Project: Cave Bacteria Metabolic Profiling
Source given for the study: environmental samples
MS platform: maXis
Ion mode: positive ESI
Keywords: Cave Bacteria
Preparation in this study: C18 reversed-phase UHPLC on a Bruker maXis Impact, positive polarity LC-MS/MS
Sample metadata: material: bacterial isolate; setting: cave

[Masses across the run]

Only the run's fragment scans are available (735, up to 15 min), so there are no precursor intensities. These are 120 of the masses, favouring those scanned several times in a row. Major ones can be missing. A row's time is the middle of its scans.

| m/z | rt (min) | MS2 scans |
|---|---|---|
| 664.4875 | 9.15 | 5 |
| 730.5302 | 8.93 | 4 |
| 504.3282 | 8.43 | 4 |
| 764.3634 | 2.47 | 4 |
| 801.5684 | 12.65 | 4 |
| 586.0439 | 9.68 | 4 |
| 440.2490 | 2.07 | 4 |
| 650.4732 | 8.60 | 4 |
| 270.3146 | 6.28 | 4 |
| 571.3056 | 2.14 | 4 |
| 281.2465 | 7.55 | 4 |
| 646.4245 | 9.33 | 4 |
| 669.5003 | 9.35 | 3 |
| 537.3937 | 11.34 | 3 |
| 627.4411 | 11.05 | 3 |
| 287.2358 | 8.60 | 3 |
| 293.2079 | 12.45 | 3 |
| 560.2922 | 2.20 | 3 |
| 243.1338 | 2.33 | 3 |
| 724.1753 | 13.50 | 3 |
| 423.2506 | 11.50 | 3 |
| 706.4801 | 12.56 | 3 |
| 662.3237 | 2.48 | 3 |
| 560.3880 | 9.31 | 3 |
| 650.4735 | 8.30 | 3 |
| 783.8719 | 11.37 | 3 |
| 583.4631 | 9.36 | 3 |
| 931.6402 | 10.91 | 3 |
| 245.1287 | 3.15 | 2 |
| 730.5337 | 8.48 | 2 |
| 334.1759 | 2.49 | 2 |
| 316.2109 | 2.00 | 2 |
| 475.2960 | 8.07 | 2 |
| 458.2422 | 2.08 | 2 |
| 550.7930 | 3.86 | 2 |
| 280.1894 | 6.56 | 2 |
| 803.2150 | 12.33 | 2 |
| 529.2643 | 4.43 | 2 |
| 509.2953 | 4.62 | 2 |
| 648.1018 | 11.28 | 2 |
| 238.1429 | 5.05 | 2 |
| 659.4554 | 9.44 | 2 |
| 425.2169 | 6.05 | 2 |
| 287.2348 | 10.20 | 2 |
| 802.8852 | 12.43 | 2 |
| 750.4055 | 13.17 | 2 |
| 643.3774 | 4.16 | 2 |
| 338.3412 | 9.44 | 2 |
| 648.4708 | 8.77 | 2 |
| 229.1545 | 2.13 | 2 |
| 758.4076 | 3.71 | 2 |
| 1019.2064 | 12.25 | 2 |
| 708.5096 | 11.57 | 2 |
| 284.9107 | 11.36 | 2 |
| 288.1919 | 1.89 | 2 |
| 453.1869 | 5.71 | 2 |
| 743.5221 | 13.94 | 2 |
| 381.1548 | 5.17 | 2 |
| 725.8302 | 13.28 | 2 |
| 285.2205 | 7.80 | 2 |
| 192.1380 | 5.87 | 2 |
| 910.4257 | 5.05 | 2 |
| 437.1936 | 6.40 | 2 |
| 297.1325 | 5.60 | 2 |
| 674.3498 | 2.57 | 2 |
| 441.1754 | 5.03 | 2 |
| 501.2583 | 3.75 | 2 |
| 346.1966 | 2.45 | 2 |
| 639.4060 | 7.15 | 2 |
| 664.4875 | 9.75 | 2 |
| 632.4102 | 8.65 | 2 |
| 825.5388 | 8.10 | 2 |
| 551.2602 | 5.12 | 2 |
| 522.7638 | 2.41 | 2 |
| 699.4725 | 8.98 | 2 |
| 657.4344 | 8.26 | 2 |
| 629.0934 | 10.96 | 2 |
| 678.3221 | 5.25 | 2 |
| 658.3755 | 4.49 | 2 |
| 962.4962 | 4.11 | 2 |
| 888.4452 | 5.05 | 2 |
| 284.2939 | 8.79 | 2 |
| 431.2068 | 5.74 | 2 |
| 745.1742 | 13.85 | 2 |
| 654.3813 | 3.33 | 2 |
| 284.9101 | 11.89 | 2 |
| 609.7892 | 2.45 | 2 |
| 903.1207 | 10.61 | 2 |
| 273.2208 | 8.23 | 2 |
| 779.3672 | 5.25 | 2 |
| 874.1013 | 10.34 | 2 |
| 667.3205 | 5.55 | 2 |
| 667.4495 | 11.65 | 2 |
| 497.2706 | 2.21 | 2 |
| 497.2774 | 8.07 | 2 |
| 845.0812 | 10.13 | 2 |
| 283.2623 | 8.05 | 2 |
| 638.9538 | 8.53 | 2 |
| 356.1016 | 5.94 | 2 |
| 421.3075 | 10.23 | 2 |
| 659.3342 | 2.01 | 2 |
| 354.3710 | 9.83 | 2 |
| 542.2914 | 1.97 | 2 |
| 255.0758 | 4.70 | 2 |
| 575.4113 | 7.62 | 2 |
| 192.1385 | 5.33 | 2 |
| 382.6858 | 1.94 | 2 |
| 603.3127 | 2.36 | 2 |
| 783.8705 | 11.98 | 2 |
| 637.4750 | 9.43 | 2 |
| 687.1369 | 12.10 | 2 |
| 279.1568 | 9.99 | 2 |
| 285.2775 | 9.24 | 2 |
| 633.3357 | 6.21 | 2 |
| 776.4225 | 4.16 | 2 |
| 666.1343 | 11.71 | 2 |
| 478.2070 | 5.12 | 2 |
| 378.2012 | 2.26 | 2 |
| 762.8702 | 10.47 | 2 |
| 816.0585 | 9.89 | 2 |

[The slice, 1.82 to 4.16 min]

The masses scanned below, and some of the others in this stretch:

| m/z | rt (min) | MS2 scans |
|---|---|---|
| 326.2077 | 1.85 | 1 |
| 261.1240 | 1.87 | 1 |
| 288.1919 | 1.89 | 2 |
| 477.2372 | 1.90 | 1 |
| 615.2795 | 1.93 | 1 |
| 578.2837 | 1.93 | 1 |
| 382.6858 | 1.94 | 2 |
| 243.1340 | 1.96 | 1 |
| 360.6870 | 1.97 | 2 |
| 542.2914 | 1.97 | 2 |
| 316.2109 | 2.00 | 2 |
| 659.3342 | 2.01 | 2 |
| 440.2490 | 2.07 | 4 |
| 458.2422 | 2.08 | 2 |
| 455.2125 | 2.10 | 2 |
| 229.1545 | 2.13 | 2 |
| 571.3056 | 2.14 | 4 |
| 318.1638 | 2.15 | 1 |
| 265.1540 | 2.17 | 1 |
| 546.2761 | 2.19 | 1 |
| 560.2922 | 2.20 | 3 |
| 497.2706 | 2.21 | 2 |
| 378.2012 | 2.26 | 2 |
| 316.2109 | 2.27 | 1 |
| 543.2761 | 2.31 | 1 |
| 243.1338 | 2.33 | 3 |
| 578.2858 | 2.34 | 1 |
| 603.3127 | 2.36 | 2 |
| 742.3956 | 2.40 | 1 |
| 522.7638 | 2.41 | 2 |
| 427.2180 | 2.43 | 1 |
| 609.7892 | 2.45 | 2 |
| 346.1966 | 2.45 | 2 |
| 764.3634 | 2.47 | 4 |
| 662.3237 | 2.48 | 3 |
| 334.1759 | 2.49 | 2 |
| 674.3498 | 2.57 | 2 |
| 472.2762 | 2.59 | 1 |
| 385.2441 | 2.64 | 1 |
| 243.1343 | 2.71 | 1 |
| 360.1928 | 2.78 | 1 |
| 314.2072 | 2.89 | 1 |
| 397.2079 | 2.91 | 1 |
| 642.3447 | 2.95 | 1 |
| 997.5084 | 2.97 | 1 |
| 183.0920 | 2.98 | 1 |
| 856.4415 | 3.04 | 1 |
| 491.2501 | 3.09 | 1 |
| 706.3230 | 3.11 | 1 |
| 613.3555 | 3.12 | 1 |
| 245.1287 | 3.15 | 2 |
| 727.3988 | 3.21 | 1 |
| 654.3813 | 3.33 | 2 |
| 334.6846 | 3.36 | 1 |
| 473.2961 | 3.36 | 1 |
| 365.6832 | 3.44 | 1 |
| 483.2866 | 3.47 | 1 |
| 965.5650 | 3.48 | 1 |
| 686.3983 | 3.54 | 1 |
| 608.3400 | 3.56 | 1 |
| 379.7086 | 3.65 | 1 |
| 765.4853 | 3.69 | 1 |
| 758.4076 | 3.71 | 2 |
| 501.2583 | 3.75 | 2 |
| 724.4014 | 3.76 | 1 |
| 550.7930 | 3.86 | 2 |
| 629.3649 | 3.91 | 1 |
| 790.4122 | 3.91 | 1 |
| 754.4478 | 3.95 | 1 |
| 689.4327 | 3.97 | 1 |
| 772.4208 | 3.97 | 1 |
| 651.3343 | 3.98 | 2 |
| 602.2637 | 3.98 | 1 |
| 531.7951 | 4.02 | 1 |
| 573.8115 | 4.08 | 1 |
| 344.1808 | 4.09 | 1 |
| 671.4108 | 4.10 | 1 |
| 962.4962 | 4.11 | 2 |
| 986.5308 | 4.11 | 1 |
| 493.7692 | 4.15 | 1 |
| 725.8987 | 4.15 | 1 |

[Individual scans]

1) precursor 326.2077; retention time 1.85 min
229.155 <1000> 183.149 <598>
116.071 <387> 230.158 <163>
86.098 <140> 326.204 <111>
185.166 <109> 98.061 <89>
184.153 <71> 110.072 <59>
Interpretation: C16H28N3O4+; most likely C16H27N3O4 as [M+H]+. No structure assigned. (p = 0.96). Likely class: Polypeptides.
Peak formulas, by exact mass: 326.204 C16H28N3O4+ (precursor); 229.155 C11H21N2O3+; 185.166 C10H21N2O+; 183.149 C10H19N2O+; 116.071 C5H10NO2+; 110.072 C5H8N3+; 98.061 C5H8NO+; 86.098 C5H12N+
Candidates for C16H27N3O4 [M+H]+, with the chance of each: Pro-Ile-Pro, CCC(C)C(NC(=O)C1CCCN1)C(=O)N1CCCC1C(=O)O, p=0.20; Pro-Pro-Ile, CCC(C)C(NC(=O)C1CCCN1C(=O)C1CCCN1)C(=O)O, p=0.11; Pro-Leu-Pro, CC(C)CC(NC(=O)C1CCCN1)C(=O)N1CCCC1C(=O)O, p=0.08; Pro-Pro-Leu, CC(C)CC(NC(=O)C1CCCN1C(=O)C1CCCN1)C(=O)O, p=0.05; not listed, p=0.56

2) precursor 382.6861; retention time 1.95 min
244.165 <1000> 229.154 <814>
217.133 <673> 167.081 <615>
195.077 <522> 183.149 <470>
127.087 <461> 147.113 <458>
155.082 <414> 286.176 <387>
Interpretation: Formula: undetermined. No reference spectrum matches.

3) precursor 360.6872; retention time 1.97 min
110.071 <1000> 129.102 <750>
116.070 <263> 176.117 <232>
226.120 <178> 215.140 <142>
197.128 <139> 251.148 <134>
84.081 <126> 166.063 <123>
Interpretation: Fragments with one fitting formula: 116.070 C5H10NO2+, 84.081 C5H10N+. Formula: undetermined. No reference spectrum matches.

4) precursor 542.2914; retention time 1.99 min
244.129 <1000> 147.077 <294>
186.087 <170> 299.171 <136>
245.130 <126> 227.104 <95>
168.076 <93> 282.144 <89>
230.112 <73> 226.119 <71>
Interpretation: C23H40N7O8+; most likely C23H39N7O8 as [M+H]+. No structure assigned. (p = 0.95). Likely class: Polypeptides.
Peak formulas, by exact mass: 226.119 C10H16N3O3+; 186.087 C7H12N3O3+; 168.076 C7H10N3O2+; 147.077 C5H11N2O3+
Candidates for C23H39N7O8 [M+H]+, with the chance of each: CC(C)CC(NC(=O)CNC(=O)C(N)CCC(N)=O)C(=O)N1CCCC1C(=O)NC(CCC(N)=O)C(=O)O (in silico), p=0.10; CCC(C)C(NC(=O)CNC(=O)C(N)CCC(N)=O)C(=O)N1CCCC1C(=O)NC(CCC(N)=O)C(=O)O (in silico), p=0.03; not listed, p=0.87

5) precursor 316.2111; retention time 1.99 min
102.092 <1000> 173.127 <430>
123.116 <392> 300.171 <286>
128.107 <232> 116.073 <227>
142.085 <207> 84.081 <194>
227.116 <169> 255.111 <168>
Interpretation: Fragments with one fitting formula: 84.081 C5H10N+. Often a marker: 84.081 (lysine or pipecolate immonium); isomers are possible. Formula: undetermined. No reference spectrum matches.

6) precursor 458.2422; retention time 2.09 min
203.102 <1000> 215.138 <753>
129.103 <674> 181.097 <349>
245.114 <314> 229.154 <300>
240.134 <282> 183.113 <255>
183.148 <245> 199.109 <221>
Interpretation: Formula: undetermined. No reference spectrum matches.

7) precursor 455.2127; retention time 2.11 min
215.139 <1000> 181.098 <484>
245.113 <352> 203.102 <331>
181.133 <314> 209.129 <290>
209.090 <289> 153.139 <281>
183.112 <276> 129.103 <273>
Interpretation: C20H31N4O8+; most likely C20H30N4O8 as [M+H]+. No structure assigned. (p = 0.77).
Peak formulas, by exact mass: 245.113 C10H17N2O5+; 215.139 C10H19N2O3+; 209.129 C11H17N2O2+; 203.102 C8H15N2O4+; 183.112 C9H15N2O2+; 181.133 C10H17N2O+; 181.098 C9H13N2O2+; 153.139 C9H17N2+; 129.103 C6H13N2O+

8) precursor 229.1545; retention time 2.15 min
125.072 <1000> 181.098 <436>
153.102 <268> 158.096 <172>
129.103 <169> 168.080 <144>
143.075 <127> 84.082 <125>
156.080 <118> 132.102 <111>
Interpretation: Ion formula probably C11H21N2O3+. This scan alone may not settle the call. (p = 0.76).
Peak formulas, by exact mass: 181.098 C9H13N2O2+; 158.096 C11H12N+; 153.102 C8H13N2O+; 132.102 C6H14NO2+; 129.103 C6H13N2O+; 125.072 C6H9N2O+; 84.082 C5H10N+

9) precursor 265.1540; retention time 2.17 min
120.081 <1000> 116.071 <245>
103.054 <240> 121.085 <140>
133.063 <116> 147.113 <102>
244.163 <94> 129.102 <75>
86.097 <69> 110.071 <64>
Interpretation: C14H21N2O3+; most likely C14H20N2O3 as [M+H]+. No structure assigned. (p = 0.93). Likely class: Carboxylic acids and derivatives.
Peak formulas, by exact mass: 147.113 C6H15N2O2+; 133.063 C9H9O+; 129.102 C6H13N2O+; 120.081 C8H10N+; 116.071 C5H10NO2+; 103.054 C8H7+; 86.097 C5H12N+

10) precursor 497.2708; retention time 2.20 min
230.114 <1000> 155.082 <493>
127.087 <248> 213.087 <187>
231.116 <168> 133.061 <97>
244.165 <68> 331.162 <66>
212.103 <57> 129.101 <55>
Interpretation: [M+H]+ of C22H36N6O7; a weak lead is CCC(C)C(NC(=O)C1CCCN1C(=O)CN)C(=O)N1CCCC1C(=O)NC(CC(N)=O)C(=O)O or something close to it. (p = 0.52). Likely class: Polypeptides.
Peak formulas, by exact mass: 244.165 C11H22N3O3+; 230.114 C9H16N3O4+; 212.103 C9H14N3O3+; 155.082 C7H11N2O2+; 133.061 C4H9N2O3+; 129.101 C6H13N2O+; 127.087 C6H11N2O+

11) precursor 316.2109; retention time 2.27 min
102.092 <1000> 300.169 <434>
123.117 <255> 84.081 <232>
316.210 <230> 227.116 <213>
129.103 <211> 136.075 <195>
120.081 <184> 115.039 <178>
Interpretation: Ion formula probably C16H30NO5+. This scan alone may not settle the call. (p = 0.73).
Peak formulas, by exact mass: 316.210 C16H30NO5+ (precursor); 136.075 C8H10NO+; 123.117 C9H15+; 120.081 C8H10N+; 115.039 C5H7O3+; 102.092 C5H12NO+; 84.081 C5H10N+
Candidates for C16H29NO5 [M+H]+, with the chance of each: COC(=O)CCC(=O)OCCN1C(C)(C)CC(O)CC1(C)C, p=0.27; C=C(CC(=O)OC)OOCCN1C(C)(C)CC(O)CC1(C)C, p=0.05; COC(=O)CCC(=O)OCCN1C(C)(C)CCC(O)C1(C)C, p=0.04; not listed, p=0.64

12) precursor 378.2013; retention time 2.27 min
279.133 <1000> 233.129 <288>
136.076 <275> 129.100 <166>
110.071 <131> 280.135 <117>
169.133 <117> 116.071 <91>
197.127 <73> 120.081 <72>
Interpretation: [M+H]+ of C19H27N3O5; a weak lead is Val-Pro-Tyr, CC(C)C(N)C(=O)N1CCCC1C(=O)NC(Cc1ccc(O)cc1)C(=O)O or something close to it. (p = 0.51). Likely class: Carboxylic acids and derivatives.
Peak formulas, by exact mass: 279.133 C14H19N2O4+; 233.129 C13H17N2O2+; 197.127 C10H17N2O2+; 169.133 C9H17N2O+; 136.076 C8H10NO+; 120.081 C8H10N+; 116.071 C5H10NO2+; 110.071 C5H8N3+

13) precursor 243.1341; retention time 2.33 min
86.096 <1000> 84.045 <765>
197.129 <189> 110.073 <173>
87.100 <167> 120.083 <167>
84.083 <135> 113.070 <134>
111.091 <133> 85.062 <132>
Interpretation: C11H19N2O4+; most likely C11H18N2O4 as [M+H]+. No structure assigned. (p = 0.81). Likely class: Carboxylic acids and derivatives.
Peak formulas, by exact mass: 197.129 C10H17N2O2+; 120.083 C8H10N+; 113.070 C5H9N2O+; 111.091 C6H11N2+; 86.096 C5H12N+; 84.083 C5H10N+; 84.045 C4H6NO+
Candidates for C11H18N2O4 [M+H]+, with the chance of each: Pyroglutamylleucine, CC(C)CC(NC(=O)C1CCC(=O)N1)C(=O)O, p=0.15; CC=C(NC=O)C(=O)NC(CC(C)C)C(=O)O (in silico), p=0.05; PyroglutamylIsoleucine, CCC(C)C(NC(=O)C1CCC(=O)N1)C(=O)O, p=0.04; not listed, p=0.76

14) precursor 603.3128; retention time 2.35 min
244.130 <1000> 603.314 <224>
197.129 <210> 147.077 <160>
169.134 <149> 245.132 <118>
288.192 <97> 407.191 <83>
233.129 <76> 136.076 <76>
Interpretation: Likely CC(C)C(N)C(=O)N1CCCC1C(=O)NC(Cc1ccc(O)cc1)C(=O)N1CCCC1C(=O)NC(CCC(N)=O)C(=O)O or a close isomer (C29H42N6O8, [M+H]+). (p = 0.76). Likely class: Polypeptides.
Peak formulas, by exact mass: 603.314 C29H43N6O8+ (precursor); 288.192 C13H26N3O4+; 244.130 C10H18N3O4+; 233.129 C13H17N2O2+; 197.129 C10H17N2O2+; 169.134 C9H17N2O+; 147.077 C5H11N2O3+; 136.076 C8H10NO+

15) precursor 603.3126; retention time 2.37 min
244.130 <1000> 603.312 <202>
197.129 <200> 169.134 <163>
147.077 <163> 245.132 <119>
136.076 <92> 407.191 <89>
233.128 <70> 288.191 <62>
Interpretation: Likely CC(C)C(N)C(=O)N1CCCC1C(=O)NC(Cc1ccc(O)cc1)C(=O)N1CCCC1C(=O)NC(CCC(N)=O)C(=O)O or a close isomer (C29H42N6O8, [M+H]+). (p = 0.77). Likely class: Polypeptides.
Peak formulas, by exact mass: 603.312 C29H43N6O8+ (precursor); 288.191 C13H26N3O4+; 244.130 C10H18N3O4+; 233.128 C13H17N2O2+; 197.129 C10H17N2O2+; 169.134 C9H17N2O+; 147.077 C5H11N2O3+; 136.076 C8H10NO+

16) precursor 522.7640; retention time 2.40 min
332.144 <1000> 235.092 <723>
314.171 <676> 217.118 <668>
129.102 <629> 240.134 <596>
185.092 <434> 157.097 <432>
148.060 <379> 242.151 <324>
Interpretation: Formula: undetermined. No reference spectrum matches.

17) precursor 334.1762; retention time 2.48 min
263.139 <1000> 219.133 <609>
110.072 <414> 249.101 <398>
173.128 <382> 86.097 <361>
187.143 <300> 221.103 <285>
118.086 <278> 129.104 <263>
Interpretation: [M+H]+ of C17H23N3O4; a weak lead is Ala-Pro-Phe, CC(N)C(=O)N1CCCC1C(=O)NC(Cc1ccccc1)C(=O)O or something close to it. (p = 0.58).
Peak formulas, by exact mass: 263.139 C14H19N2O3+; 249.101 C16H13N2O+; 219.133 C9H19N2O4+; 187.143 C9H19N2O2+; 173.128 C8H17N2O2+; 129.104 C6H13N2O+; 118.086 C5H12NO2+; 110.072 C5H8N3+; 86.097 C5H12N+

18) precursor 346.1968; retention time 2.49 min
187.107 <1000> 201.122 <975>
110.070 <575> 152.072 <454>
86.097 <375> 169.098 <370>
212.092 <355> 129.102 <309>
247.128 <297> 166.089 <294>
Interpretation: C15H28N3O6+; most likely C15H27N3O6 as [M+H]+. No structure assigned. (p = 0.98).
Peak formulas, by exact mass: 247.128 C10H19N2O5+; 212.092 C10H14NO4+; 201.122 C9H17N2O3+; 187.107 C8H15N2O3+; 169.098 C8H13N2O2+; 152.072 C8H10NO2+; 129.102 C6H13N2O+; 110.070 C5H8N3+; 86.097 C5H12N+
Candidates for C15H27N3O6 [M+H]+, with the chance of each: Val-Asp-Ile, CCC(C)C(NC(=O)C(CC(=O)O)NC(=O)C(N)C(C)C)C(=O)O, p=0.06; Leu-Asp-Val, CC(C)CC(N)C(=O)NC(CC(=O)O)C(=O)NC(C(=O)O)C(C)C, p=0.05; Val-Asp-Leu, CC(C)CC(NC(=O)C(CC(=O)O)NC(=O)C(N)C(C)C)C(=O)O, p=0.04; not listed, p=0.85

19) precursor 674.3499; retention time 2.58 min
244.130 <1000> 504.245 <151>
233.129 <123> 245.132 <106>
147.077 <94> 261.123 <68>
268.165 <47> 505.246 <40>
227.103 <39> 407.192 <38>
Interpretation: [M+H]+ of C32H47N7O9; a weak lead is CC(N)C(=O)NC(C(=O)N1CCCC1C(=O)NC(Cc1ccc(O)cc1)C(=O)N1CCCC1C(=O)NC(CCC(N)=O)C(=O)O)C(C)C or something close to it. (p = 0.51).
Peak formulas, by exact mass: 268.165 C13H22N3O3+; 261.123 C14H17N2O3+; 233.129 C13H17N2O2+; 147.077 C5H11N2O3+

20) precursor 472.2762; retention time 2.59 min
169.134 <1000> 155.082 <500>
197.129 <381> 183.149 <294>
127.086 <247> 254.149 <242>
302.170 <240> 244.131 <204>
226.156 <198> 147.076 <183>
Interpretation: C21H38N5O7+; most likely C21H37N5O7 as [M+H]+. No structure assigned. (p = 0.96). Likely class: Polypeptides.
Peak formulas, by exact mass: 254.149 C12H20N3O3+; 226.156 C11H20N3O2+; 197.129 C10H17N2O2+; 183.149 C10H19N2O+; 169.134 C9H17N2O+; 155.082 C7H11N2O2+; 147.076 C5H11N2O3+; 127.086 C6H11N2O+
Candidates for C21H37N5O7 [M+H]+, with the chance of each: CC(C)CC(N)C(=O)NCC(=O)N1CCCC1C(=O)NC(C(=O)NC(CO)C(=O)O)C(C)C (in silico), p=0.05; CCC(C)C(N)C(=O)NCC(=O)N1CCCC1C(=O)NC(C(=O)NC(CO)C(=O)O)C(C)C (in silico), p=0.05; not listed, p=0.90

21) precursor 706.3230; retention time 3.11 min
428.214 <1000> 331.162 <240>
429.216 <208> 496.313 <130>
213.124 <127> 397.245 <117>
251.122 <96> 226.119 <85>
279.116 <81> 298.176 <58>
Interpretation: C32H48N7O9S+; most likely C32H47N7O9S as [M+H]+. No structure assigned. (p = 0.96). Likely class: Polypeptides.
Peak formulas, by exact mass: 226.119 C10H16N3O3+; 213.124 C10H17N2O3+
Candidates for C32H47N7O9S [M+H]+, with the chance of each: CSCCC(N)C(=O)NC(Cc1ccccc1)C(=O)N1CCCC1C(=O)N1CCCC1C(=O)NC(CCC(N)=O)C(=O)NC(CO)C(=O)O (in silico), p=0.21; not listed, p=0.79

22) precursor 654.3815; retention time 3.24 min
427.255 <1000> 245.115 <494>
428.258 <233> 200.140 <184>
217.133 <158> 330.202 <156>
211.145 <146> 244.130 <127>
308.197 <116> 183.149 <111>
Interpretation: [M+H]+ of C30H51N7O9; a weak lead is CCC(C)C(NC(=O)C(N)CC(N)=O)C(=O)N1CCCC1C(=O)N1CCCC1C(=O)NC(CC(C)C)C(=O)NC(C(=O)O)C(C)O or something close to it. (p = 0.52). Likely class: Polypeptides. This scan alone may not settle the call.
Peak formulas, by exact mass: 308.197 C16H26N3O3+; 217.133 C13H17N2O+; 211.145 C11H19N2O2+; 200.140 C9H18N3O2+; 183.149 C10H19N2O+
Candidates for C30H51N7O9 [M+H]+, with the chance of each: CCC(C)C(NC(=O)C(N)CC(N)=O)C(=O)N1CCCC1C(=O)N1CCCC1C(=O)NC(CC(C)C)C(=O)NC(C(=O)O)C(C)O, p=0.30; CC(C)CC(NC(=O)C1CCCN1C(=O)C1CCCN1C(=O)C(CC(C)C)NC(=O)C(N)CC(N)=O)C(=O)NC(C(=O)O)C(C)O, p=0.05; not listed, p=0.65

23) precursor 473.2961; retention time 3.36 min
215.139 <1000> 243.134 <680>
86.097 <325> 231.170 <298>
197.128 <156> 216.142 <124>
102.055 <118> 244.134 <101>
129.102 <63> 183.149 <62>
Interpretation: C22H41N4O7+; most likely C22H40N4O7 as [M+H]+. No structure assigned. (p = 0.92).
Peak formulas, by exact mass: 244.134 C15H18NO2+; 243.134 C11H19N2O4+; 231.170 C11H23N2O3+; 215.139 C10H19N2O3+; 197.128 C10H17N2O2+; 183.149 C10H19N2O+; 129.102 C6H13N2O+; 102.055 C4H8NO2+; 86.097 C5H12N+

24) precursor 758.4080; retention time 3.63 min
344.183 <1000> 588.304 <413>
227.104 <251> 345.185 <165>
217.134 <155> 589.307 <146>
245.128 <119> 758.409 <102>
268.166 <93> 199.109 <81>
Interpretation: C37H56N7O10+; most likely C37H55N7O10 as [M+H]+. No structure assigned. (p = 0.88). Likely class: Carboxylic acids and derivatives.
Peak formulas, by exact mass: 758.409 C37H56N7O10+ (precursor); 268.166 C13H22N3O3+; 245.128 C14H17N2O2+; 217.134 C13H17N2O+; 199.109 C9H15N2O3+
Candidates for C37H55N7O10 [M+H]+, with the chance of each: CC(NC(=O)C(N)C(C)C)C(=O)N1CCCC1C(=O)NC(Cc1ccccc1)C(=O)N1CCCC1C(=O)NC(CCC(=O)O)C(=O)NC(C(=O)O)C(C)C (in silico), p=0.22; not listed, p=0.78

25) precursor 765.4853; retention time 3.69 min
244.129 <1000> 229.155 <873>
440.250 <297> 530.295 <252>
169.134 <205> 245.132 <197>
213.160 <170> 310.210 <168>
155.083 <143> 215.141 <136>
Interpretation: C37H65N8O9+; most likely C37H64N8O9 as [M+H]+. No structure assigned. (p = 0.94).
Peak formulas, by exact mass: 215.141 C10H19N2O3+; 169.134 C9H17N2O+; 155.083 C7H11N2O2+

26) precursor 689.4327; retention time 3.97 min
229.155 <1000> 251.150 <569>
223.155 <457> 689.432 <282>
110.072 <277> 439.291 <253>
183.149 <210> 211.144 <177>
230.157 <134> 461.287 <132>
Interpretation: C34H57N8O7+; most likely C34H56N8O7 as [M+H]+. No structure assigned. (p = 0.94).
Peak formulas, by exact mass: 689.432 C34H57N8O7+ (precursor); 211.144 C11H19N2O2+; 183.149 C10H19N2O+; 110.072 C5H8N3+
Candidates for C34H56N8O7 [M+H]+, with the chance of each: CC(C)CC(NC(=O)C1CCCN1C(=O)C(CC(C)C)NC(=O)C1CCCN1C(=O)C(CC(C)C)NC(=O)C(N)Cc1cnc[nH]1)C(=O)O, p=0.28; not listed, p=0.72

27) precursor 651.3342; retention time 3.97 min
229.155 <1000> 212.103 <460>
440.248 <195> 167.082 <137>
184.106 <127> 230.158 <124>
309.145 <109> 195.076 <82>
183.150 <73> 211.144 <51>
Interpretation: C30H47N6O10+; most likely C30H46N6O10 as [M+H]+. No structure assigned. This scan alone may not settle the call. (p = 0.88).
Peak formulas, by exact mass: 229.155 C11H21N2O3+; 212.103 C9H14N3O3+; 211.144 C11H19N2O2+; 195.076 C9H11N2O3+; 183.150 C10H19N2O+; 167.082 C8H11N2O2+

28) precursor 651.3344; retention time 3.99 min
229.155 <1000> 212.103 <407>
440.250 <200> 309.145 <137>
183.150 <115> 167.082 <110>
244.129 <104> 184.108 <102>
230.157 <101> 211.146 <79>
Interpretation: C30H47N6O10+; most likely C30H46N6O10 as [M+H]+. No structure assigned. This scan alone may not settle the call. (p = 0.90).
Peak formulas, by exact mass: 244.129 C10H18N3O4+; 229.155 C11H21N2O3+; 212.103 C9H14N3O3+; 211.146 C11H19N2O2+; 184.108 C8H14N3O2+; 183.150 C10H19N2O+; 167.082 C8H11N2O2+

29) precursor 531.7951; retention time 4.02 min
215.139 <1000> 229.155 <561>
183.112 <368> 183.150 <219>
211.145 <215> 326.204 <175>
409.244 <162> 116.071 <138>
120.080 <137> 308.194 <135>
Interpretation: Fragments with one fitting formula: 116.071 C5H10NO2+. Formula: undetermined. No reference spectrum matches.

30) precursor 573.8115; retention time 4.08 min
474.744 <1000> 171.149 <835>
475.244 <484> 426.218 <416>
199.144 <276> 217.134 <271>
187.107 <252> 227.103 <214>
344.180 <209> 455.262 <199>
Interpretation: Formula: undetermined. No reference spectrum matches.

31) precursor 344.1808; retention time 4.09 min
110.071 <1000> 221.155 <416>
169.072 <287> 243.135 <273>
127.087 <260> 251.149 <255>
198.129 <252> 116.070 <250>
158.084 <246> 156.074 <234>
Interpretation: Fragments with one fitting formula: 116.070 C5H10NO2+. Formula candidates: C15H26N3O6+, score 0.09. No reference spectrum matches.

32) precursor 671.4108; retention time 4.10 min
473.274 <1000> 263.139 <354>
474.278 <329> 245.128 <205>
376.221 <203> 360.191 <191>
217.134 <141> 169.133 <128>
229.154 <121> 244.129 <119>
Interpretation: [M+H]+ of C35H54N6O7; a weak lead is CC(C)CC(NC(=O)C(Cc1ccccc1)NC(=O)C1CCCN1C(=O)C1CCCN1C(=O)C(NC(=O)C(N)C(C)C)C(C)C)C(=O)O or something close to it. (p = 0.54). Likely class: Polypeptides.
Peak formulas, by exact mass: 263.139 C14H19N2O3+; 245.128 C14H17N2O2+; 244.129 C10H18N3O4+; 229.154 C11H21N2O3+; 217.134 C13H17N2O+; 169.133 C9H17N2O+

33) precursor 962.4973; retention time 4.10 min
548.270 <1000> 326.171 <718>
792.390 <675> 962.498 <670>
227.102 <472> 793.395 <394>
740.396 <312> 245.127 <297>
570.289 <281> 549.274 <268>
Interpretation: C48H68N9O12+; most likely C48H67N9O12 as [M+H]+. No structure assigned. (p = 0.85). Likely class: Carboxylic acids and derivatives.
Candidates for C48H67N9O12 [M+H]+, with the chance of each: CC(NC(=O)C(N)C(C)C)C(=O)N1CCCC1C(=O)NC(Cc1ccccc1)C(=O)N1CCCC1C(=O)NC(CCC(=O)O)C(=O)NC(C(=O)NC(Cc1ccccc1)C(=O)NCC(=O)O)C(C)C (in silico), p=0.14; not listed, p=0.86

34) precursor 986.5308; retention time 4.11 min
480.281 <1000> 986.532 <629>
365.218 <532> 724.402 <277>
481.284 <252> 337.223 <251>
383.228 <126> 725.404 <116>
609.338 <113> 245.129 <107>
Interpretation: [M+H]+ of C51H71N9O11; a weak lead is CCC(C)C(NC(=O)C1CCCN1C(=O)CNC(=O)C1CCCN1C(=O)C(Cc1ccccc1)NC(=O)C1CCCN1C(=O)C(Cc1ccc(O)cc1)NC(=O)C(N)C(C)C)C(=O)N1CCCC1C(=O)O or something close to it. (p = 0.53) Likely class: Carboxylic acids and derivatives.

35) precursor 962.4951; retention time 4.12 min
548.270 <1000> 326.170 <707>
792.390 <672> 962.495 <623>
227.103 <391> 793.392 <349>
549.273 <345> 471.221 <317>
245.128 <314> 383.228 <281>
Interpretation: C48H68N9O12+; most likely C48H67N9O12 as [M+H]+. No structure assigned. (p = 0.84). Likely class: Carboxylic acids and derivatives.
Candidates for C48H67N9O12 [M+H]+, with the chance of each: CC(NC(=O)C(N)C(C)C)C(=O)N1CCCC1C(=O)NC(Cc1ccccc1)C(=O)N1CCCC1C(=O)NC(CCC(=O)O)C(=O)NC(C(=O)NC(Cc1ccccc1)C(=O)NCC(=O)O)C(C)C (in silico), p=0.14; not listed, p=0.86

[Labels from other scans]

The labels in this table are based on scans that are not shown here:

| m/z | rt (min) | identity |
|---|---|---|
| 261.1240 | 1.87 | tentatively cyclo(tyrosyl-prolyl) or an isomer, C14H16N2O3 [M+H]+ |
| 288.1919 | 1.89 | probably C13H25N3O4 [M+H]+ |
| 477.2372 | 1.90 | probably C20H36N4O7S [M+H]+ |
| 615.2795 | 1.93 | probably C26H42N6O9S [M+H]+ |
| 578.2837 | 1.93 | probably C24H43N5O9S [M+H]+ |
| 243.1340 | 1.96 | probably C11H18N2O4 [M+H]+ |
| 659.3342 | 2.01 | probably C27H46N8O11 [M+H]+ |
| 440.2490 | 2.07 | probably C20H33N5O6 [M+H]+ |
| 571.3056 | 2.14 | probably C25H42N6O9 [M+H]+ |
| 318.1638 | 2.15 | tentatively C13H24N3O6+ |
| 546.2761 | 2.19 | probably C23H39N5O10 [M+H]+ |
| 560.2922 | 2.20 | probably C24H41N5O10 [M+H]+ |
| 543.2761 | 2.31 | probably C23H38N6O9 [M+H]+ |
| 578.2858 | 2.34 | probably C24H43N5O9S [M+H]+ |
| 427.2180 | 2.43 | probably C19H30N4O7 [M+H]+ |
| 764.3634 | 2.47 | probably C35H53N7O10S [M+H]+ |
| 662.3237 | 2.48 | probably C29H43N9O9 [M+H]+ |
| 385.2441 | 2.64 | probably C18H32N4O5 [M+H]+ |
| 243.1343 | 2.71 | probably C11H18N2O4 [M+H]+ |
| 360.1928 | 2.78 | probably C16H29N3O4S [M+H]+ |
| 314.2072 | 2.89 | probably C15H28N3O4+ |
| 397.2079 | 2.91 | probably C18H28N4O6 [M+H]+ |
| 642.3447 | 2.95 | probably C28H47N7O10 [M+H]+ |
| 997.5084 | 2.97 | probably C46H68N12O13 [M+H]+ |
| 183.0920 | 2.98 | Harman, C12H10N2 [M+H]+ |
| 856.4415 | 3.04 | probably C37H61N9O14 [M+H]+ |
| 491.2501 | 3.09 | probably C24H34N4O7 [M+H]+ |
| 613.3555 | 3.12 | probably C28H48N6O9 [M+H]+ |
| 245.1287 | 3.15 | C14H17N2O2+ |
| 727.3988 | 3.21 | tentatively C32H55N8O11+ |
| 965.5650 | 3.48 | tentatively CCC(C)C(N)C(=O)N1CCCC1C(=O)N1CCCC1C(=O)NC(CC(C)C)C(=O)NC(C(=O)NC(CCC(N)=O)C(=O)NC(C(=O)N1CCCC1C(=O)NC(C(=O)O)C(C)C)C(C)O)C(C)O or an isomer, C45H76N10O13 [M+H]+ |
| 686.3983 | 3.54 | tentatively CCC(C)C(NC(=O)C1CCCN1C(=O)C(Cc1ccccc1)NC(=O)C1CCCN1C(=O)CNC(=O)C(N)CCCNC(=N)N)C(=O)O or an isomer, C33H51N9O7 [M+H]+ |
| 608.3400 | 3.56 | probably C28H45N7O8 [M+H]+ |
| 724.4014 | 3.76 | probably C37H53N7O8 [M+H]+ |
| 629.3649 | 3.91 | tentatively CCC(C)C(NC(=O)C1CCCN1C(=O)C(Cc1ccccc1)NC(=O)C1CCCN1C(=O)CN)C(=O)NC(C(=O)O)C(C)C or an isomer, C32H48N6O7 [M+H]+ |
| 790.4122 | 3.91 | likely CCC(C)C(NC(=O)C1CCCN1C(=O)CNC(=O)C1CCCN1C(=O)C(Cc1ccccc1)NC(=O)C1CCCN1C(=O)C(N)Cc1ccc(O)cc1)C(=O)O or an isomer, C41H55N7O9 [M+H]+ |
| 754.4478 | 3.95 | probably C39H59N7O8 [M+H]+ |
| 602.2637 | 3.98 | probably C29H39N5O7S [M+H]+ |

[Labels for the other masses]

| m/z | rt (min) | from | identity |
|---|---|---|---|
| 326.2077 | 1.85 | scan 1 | probably C16H27N3O4 [M+H]+ |
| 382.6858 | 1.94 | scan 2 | unknown |
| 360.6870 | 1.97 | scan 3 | unknown |
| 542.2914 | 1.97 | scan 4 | probably C23H39N7O8 [M+H]+ |
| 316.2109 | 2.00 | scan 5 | unknown |
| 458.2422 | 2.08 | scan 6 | unknown |
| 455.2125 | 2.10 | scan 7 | probably C20H30N4O8 [M+H]+ |
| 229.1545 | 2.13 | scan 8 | tentatively C11H21N2O3+ |
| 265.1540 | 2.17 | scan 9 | probably C14H20N2O3 [M+H]+ |
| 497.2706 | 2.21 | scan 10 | tentatively CCC(C)C(NC(=O)C1CCCN1C(=O)CN)C(=O)N1CCCC1C(=O)NC(CC(N)=O)C(=O)O or an isomer, C22H36N6O7 [M+H]+ |
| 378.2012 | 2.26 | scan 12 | tentatively Val-Pro-Tyr or an isomer, C19H27N3O5 [M+H]+ |
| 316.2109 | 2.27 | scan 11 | tentatively C16H30NO5+ |
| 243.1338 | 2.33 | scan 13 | probably C11H18N2O4 [M+H]+ |
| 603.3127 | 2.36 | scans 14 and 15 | likely CC(C)C(N)C(=O)N1CCCC1C(=O)NC(Cc1ccc(O)cc1)C(=O)N1CCCC1C(=O)NC(CCC(N)=O)C(=O)O or an isomer, C29H42N6O8 [M+H]+ |
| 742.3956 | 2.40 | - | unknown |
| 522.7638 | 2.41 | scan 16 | unknown |
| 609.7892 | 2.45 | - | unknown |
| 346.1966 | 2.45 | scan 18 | probably C15H27N3O6 [M+H]+ |
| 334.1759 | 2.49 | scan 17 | tentatively Ala-Pro-Phe or an isomer, C17H23N3O4 [M+H]+ |
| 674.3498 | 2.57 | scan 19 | tentatively CC(N)C(=O)NC(C(=O)N1CCCC1C(=O)NC(Cc1ccc(O)cc1)C(=O)N1CCCC1C(=O)NC(CCC(N)=O)C(=O)O)C(C)C or an isomer, C32H47N7O9 [M+H]+ |
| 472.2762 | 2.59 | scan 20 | probably C21H37N5O7 [M+H]+ |
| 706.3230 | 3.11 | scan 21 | probably C32H47N7O9S [M+H]+ |
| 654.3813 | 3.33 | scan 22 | tentatively CCC(C)C(NC(=O)C(N)CC(N)=O)C(=O)N1CCCC1C(=O)N1CCCC1C(=O)NC(CC(C)C)C(=O)NC(C(=O)O)C(C)O or an isomer, C30H51N7O9 [M+H]+ |
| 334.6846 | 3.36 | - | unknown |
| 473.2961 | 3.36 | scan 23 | probably C22H40N4O7 [M+H]+ |
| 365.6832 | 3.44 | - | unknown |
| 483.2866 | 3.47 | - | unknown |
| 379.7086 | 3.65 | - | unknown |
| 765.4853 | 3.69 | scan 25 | probably C37H64N8O9 [M+H]+ |
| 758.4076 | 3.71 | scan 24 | probably C37H55N7O10 [M+H]+ |
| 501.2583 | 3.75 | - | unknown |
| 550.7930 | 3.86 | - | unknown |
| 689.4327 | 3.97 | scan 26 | probably C34H56N8O7 [M+H]+ |
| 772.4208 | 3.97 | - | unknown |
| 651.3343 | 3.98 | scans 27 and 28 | probably C30H46N6O10 [M+H]+ |
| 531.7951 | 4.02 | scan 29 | unknown |
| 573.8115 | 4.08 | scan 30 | unknown |
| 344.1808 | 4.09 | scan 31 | unknown |
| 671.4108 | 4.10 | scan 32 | tentatively CC(C)CC(NC(=O)C(Cc1ccccc1)NC(=O)C1CCCN1C(=O)C1CCCN1C(=O)C(NC(=O)C(N)C(C)C)C(C)C)C(=O)O or an isomer, C35H54N6O7 [M+H]+ |
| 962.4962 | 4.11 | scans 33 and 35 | probably C48H67N9O12 [M+H]+ |
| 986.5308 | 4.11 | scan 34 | tentatively CCC(C)C(NC(=O)C1CCCN1C(=O)CNC(=O)C1CCCN1C(=O)C(Cc1ccccc1)NC(=O)C1CCCN1C(=O)C(Cc1ccc(O)cc1)NC(=O)C(N)C(C)C)C(=O)N1CCCC1C(=O)O or an isomer, C51H71N9O11 [M+H]+ |
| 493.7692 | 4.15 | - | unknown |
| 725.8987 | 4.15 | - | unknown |